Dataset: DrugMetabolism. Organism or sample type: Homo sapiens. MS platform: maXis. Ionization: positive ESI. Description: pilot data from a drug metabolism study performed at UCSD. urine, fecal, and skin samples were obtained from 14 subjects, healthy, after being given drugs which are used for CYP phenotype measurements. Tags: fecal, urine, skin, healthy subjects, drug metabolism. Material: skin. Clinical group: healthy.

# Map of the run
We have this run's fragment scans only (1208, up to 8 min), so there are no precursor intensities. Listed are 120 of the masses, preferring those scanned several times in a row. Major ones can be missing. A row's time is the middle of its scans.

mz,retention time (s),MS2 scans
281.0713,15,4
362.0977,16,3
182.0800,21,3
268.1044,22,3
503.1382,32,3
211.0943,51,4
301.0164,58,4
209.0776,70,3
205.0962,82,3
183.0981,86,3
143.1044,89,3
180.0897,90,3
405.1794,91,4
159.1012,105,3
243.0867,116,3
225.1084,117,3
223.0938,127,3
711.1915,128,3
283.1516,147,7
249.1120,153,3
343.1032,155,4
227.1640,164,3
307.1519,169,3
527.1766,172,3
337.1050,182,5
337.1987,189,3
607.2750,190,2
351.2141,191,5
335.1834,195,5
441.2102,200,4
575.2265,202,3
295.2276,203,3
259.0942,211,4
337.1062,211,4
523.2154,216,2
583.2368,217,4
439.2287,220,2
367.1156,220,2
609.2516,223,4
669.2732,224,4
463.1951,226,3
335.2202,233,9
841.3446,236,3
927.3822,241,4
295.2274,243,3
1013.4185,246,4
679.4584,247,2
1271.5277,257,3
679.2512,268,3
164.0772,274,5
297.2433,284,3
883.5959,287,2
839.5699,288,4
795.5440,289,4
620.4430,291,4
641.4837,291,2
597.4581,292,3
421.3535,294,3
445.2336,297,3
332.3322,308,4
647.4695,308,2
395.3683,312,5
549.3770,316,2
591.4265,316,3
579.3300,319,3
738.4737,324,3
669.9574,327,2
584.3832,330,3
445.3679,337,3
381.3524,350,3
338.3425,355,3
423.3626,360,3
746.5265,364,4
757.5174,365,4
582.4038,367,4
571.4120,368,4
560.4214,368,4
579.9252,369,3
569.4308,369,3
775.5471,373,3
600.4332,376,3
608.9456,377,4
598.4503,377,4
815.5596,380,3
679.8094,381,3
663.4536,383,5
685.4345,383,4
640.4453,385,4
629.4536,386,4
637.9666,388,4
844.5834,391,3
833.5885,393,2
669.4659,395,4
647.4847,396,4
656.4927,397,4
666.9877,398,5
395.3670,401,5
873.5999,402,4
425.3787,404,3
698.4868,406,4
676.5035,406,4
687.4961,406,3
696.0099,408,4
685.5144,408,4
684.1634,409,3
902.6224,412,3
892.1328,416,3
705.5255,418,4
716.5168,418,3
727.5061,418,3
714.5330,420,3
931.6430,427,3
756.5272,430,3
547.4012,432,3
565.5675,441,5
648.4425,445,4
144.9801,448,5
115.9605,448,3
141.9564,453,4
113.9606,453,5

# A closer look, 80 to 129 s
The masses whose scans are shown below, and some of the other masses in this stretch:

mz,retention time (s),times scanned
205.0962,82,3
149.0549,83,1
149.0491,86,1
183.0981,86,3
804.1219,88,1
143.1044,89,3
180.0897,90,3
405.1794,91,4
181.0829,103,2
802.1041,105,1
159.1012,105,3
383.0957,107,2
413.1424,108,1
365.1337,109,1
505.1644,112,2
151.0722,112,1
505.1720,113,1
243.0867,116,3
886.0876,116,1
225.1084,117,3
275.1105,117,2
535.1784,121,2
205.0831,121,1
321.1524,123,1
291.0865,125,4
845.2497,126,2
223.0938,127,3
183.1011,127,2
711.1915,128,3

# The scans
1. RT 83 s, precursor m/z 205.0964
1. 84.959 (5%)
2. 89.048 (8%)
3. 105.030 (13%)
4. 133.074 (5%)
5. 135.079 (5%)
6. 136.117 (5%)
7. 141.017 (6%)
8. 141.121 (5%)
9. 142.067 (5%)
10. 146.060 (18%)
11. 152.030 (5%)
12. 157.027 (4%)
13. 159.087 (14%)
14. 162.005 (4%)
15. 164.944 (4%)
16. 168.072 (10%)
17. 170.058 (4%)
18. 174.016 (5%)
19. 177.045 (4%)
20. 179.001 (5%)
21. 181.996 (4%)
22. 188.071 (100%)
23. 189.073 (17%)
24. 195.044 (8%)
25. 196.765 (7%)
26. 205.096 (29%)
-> [M+H]+ of C11H12N2O2; best candidate, uncertain: Tryptophan, NC(Cc1c[nH]c2ccccc12)C(=O)O. Confidence 0.70. Likely class: Indoles and derivatives. This scan alone may not settle the call.
Ranked candidates for C11H12N2O2 [M+H]+:
Tryptophan, NC(Cc1c[nH]c2ccccc12)C(=O)O: 70%
2-(1H-indol-3-ylmethylamino)acetic acid, O=C(O)CNCc1c[nH]c2ccccc12: 4%
none of these: 26%
Annotated peaks:
133.074: C8H9N2+ (C3H4O2 lost)
135.079: C9H11O+ (C2H2N2O lost)
146.060: C9H8NO+ (C2H5NO lost)
188.071: C11H10NO2+ (NH3 lost)
205.096: C11H13N2O2+ (precursor)

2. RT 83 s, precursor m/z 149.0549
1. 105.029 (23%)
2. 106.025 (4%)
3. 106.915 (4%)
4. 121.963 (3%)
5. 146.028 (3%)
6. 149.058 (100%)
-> Candidate ion formulas, none certain: C4H9N2O4+, score 0.14.

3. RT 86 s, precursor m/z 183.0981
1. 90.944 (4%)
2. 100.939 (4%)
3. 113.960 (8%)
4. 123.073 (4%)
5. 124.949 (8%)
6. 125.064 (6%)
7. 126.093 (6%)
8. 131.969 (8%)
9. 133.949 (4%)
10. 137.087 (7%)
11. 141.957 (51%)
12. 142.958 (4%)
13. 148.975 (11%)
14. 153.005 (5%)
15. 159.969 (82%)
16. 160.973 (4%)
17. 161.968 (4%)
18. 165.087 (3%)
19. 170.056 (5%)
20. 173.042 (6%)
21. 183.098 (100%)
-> Likely inorganic or metal-containing ion. Confidence 0.80.

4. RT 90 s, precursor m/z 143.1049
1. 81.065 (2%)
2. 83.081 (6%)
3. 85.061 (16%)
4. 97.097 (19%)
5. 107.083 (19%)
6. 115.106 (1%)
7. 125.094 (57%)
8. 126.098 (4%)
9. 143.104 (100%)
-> Best ion formula, uncertain: C8H15O2+. This scan alone may not settle the call.

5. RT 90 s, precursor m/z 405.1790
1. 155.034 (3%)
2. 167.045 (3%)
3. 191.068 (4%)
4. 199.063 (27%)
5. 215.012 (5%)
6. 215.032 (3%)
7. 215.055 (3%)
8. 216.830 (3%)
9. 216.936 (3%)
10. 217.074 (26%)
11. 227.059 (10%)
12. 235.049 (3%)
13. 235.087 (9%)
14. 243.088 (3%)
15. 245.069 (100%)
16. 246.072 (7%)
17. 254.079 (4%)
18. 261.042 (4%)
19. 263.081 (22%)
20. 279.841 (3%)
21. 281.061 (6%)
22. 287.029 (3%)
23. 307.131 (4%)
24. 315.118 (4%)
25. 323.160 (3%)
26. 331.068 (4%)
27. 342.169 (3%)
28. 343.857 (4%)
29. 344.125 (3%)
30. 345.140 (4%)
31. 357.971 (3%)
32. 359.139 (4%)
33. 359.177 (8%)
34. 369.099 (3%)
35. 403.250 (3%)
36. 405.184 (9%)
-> Best ion formula, uncertain: C24H25N2O4+. This scan alone may not settle the call. Confidence 0.72.
Annotated peaks:
217.074: C15H9N2+
235.087: C15H11N2O+
245.069: C16H9N2O+
263.081: C16H11N2O2+
359.177: C23H23N2O2+ (CH2O2 lost)
405.184: C24H25N2O4+ (precursor)

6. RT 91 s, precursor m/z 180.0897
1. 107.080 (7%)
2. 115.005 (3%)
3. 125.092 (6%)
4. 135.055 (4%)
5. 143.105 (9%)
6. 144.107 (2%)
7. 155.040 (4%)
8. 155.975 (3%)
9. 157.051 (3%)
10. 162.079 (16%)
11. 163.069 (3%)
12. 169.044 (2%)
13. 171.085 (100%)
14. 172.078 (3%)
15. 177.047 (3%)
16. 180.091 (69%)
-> Losses from the precursor: H2O to 162.079. Low-mass fragments fit 107.080 C3H11N2O2+.

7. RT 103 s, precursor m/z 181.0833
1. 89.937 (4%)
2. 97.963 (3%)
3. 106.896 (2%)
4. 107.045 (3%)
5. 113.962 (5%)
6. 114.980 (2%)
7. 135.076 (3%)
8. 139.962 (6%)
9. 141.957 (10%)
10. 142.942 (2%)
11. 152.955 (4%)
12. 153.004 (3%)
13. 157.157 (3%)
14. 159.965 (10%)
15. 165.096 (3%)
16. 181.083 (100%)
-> Likely inorganic or metal-containing ion. This scan alone may not settle the call. Confidence 0.78.

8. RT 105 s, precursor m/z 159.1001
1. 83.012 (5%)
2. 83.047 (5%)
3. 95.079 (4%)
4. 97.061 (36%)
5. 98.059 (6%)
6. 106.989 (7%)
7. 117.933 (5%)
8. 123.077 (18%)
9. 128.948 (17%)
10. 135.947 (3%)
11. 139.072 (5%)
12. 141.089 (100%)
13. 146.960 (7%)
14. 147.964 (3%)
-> C8H15O3+; most likely C8H14O3 as [M+H]+. No structure assigned. This scan alone may not settle the call. Confidence 0.88.
Annotated peaks:
83.012: C4H3O2+
141.089: C8H13O2+ (H2O lost)

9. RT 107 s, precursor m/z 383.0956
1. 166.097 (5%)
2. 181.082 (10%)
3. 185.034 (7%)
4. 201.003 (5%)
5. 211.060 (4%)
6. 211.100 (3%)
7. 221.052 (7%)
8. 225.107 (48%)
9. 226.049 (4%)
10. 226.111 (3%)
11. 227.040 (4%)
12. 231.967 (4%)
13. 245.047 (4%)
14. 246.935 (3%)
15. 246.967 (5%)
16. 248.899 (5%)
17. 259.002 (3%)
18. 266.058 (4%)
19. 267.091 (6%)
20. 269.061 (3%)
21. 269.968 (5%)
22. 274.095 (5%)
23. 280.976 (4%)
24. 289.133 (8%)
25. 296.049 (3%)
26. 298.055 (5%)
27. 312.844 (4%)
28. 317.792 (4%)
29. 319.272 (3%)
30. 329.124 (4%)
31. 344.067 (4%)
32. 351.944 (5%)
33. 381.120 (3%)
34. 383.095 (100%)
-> Best ion formula, uncertain: C15H20NaO10+. This scan alone may not settle the call.

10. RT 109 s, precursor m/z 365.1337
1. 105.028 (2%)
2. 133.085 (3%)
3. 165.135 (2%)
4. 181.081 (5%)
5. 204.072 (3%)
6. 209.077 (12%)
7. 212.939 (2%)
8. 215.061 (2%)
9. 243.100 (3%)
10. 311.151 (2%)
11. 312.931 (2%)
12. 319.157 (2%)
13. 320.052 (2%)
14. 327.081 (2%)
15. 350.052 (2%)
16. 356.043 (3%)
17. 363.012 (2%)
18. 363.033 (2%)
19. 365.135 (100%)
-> Best ion formula, uncertain: C20H22NaO5+. This ion alone may not settle the call.

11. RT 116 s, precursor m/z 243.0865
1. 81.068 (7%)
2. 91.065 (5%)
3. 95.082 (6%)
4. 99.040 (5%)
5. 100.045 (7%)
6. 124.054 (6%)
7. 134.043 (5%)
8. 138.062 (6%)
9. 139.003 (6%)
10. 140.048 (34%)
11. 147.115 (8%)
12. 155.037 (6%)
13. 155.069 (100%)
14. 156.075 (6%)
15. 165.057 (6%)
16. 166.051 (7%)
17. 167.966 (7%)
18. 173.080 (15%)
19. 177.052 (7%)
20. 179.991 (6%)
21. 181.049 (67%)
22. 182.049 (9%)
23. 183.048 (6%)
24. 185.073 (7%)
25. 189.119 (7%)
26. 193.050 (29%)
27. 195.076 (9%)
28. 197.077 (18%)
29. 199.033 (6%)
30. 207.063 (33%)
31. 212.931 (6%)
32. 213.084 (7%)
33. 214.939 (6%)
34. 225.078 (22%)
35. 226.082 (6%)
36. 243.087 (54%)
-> C11H15O6+; most likely C11H14O6 as [M+H]+. No structure assigned. Confidence 0.74.
Ranked candidates for C11H14O6 [M+H]+:
2,3-dihydroxy-1-(4-hydroxy-3,5-dimethoxyphenyl)propan-1-one, COc1cc(C(=O)C(O)CO)cc(OC)c1O: 21%
COc1cc(C(=O)C(O)CO)cc(CO)c1O: 7%
COC1=CC(CC(=O)O)C(=O)C(OC)=C1OC: 4%
none of these: 68%
Annotated peaks:
81.068: C6H9+
155.069: C8H11O3+ (C3H4O3 lost)
173.080: C8H13O4+ (C3H2O2 lost)
181.049: C9H9O4+ (C2H6O2 lost)
193.050: C10H9O4+
207.063: C11H11O4+ (2 H2O lost)
243.087: C11H15O6+ (precursor)

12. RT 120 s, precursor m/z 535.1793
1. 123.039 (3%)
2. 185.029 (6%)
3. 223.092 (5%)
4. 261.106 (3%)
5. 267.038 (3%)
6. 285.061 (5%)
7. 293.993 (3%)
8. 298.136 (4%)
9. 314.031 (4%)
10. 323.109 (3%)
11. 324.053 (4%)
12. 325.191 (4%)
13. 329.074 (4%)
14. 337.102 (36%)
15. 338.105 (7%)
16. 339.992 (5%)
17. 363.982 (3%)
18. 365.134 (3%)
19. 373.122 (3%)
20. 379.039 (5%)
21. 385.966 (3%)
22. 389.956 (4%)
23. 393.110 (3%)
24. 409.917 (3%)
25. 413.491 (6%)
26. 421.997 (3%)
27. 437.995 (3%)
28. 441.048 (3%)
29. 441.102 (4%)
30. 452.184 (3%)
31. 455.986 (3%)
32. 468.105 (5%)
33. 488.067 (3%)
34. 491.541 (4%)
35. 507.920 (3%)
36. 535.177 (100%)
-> Best ion formula, uncertain: C25H26F3N4O6+. This scan alone may not settle the call. Confidence 0.79.
Annotated peaks:
123.039: C2H7N2O4+
379.039: C18H10F3O6+
535.177: C25H26F3N4O6+ (precursor)

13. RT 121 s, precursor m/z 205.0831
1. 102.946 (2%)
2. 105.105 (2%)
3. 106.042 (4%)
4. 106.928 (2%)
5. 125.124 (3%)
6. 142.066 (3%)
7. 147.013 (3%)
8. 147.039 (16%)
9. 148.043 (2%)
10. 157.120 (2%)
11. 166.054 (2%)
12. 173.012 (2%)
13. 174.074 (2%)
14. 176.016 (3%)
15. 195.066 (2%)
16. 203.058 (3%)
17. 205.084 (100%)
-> Best ion formula, uncertain: C10H14NaO3+. This scan alone may not settle the call.

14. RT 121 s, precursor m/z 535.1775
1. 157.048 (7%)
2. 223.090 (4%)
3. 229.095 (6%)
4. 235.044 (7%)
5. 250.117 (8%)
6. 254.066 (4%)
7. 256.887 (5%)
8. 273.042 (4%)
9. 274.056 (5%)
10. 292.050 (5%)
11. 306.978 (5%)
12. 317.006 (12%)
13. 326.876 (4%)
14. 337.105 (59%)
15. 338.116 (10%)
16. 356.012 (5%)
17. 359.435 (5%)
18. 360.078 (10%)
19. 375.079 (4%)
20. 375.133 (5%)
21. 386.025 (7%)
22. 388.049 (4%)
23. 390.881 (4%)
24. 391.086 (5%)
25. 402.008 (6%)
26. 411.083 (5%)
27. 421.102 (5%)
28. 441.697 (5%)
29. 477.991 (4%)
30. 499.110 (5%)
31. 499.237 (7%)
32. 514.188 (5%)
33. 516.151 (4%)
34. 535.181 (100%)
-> Best ion formula, uncertain: C25H26F3N4O6+. This scan alone may not settle the call. Confidence 0.78.
Annotated peaks:
157.048: C7H9O4+
254.066: C11H12NO6+
274.056: C14H7F3N3+
356.012: C13H5F3N3O6+
411.083: C23H14F3O4+
535.181: C25H26F3N4O6+ (precursor)

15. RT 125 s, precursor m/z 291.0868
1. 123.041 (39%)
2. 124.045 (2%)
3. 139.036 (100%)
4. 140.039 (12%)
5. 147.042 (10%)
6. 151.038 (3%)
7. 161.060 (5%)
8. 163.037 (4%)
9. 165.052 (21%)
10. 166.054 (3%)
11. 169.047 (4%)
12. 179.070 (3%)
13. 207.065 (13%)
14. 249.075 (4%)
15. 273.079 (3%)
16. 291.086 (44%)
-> The ion is C15H15O6+. This scan alone may not settle the call. Much of the strong signal is not assigned to this ion.

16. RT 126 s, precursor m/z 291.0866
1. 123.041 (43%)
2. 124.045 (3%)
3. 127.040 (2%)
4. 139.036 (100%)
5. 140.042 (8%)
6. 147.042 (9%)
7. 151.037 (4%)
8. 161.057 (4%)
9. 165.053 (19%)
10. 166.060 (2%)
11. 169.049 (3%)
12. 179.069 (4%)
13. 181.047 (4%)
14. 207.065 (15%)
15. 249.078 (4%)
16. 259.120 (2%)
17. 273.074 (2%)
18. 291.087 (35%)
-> The ion is C15H15O6+. This scan alone may not settle the call. Much of the strong signal is not assigned to this ion.

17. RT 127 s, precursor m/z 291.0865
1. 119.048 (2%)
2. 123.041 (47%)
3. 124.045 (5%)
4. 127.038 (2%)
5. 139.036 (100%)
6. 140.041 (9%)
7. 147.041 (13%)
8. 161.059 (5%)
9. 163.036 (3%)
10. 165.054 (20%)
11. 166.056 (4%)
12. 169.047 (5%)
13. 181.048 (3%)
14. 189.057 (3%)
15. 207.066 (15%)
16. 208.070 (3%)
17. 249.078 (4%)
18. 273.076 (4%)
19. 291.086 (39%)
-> The ion is C15H15O6+. This scan alone may not settle the call. Much of the strong signal is not assigned to this ion.

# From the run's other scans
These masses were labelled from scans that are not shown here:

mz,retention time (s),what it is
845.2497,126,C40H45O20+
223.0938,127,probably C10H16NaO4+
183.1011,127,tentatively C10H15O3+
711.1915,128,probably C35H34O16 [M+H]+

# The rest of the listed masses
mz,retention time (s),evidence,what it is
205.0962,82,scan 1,"tentatively Tryptophan, C11H12N2O2 [M+H]+"
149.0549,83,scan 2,unknown
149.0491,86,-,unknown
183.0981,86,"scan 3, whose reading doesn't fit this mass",unknown
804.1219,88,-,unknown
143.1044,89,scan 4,tentatively C8H15O2+
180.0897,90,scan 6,unknown
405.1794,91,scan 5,tentatively C24H25N2O4+
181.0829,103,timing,probably [M+Na]+ of the molecule that gives 159.1012 (C8H14O3)
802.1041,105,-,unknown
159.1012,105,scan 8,probably C8H14O3 [M+H]+
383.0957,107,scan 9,tentatively C15H20NaO10+
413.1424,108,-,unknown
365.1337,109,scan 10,tentatively C20H22NaO5+
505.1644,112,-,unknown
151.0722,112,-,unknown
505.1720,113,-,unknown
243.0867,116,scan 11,probably C11H14O6 [M+H]+
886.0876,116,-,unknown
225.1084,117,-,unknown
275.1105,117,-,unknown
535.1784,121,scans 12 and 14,tentatively C25H26F3N4O6+
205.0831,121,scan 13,tentatively C10H14NaO3+
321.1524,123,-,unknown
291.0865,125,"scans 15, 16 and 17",probably C15H15O6+ (the spectrum may be mixed)

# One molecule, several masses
- At 105 s, 2 masses probably come from one molecule, C8H14O3: 159.1012 [M+H]+ and 181.0829 [M+Na]+.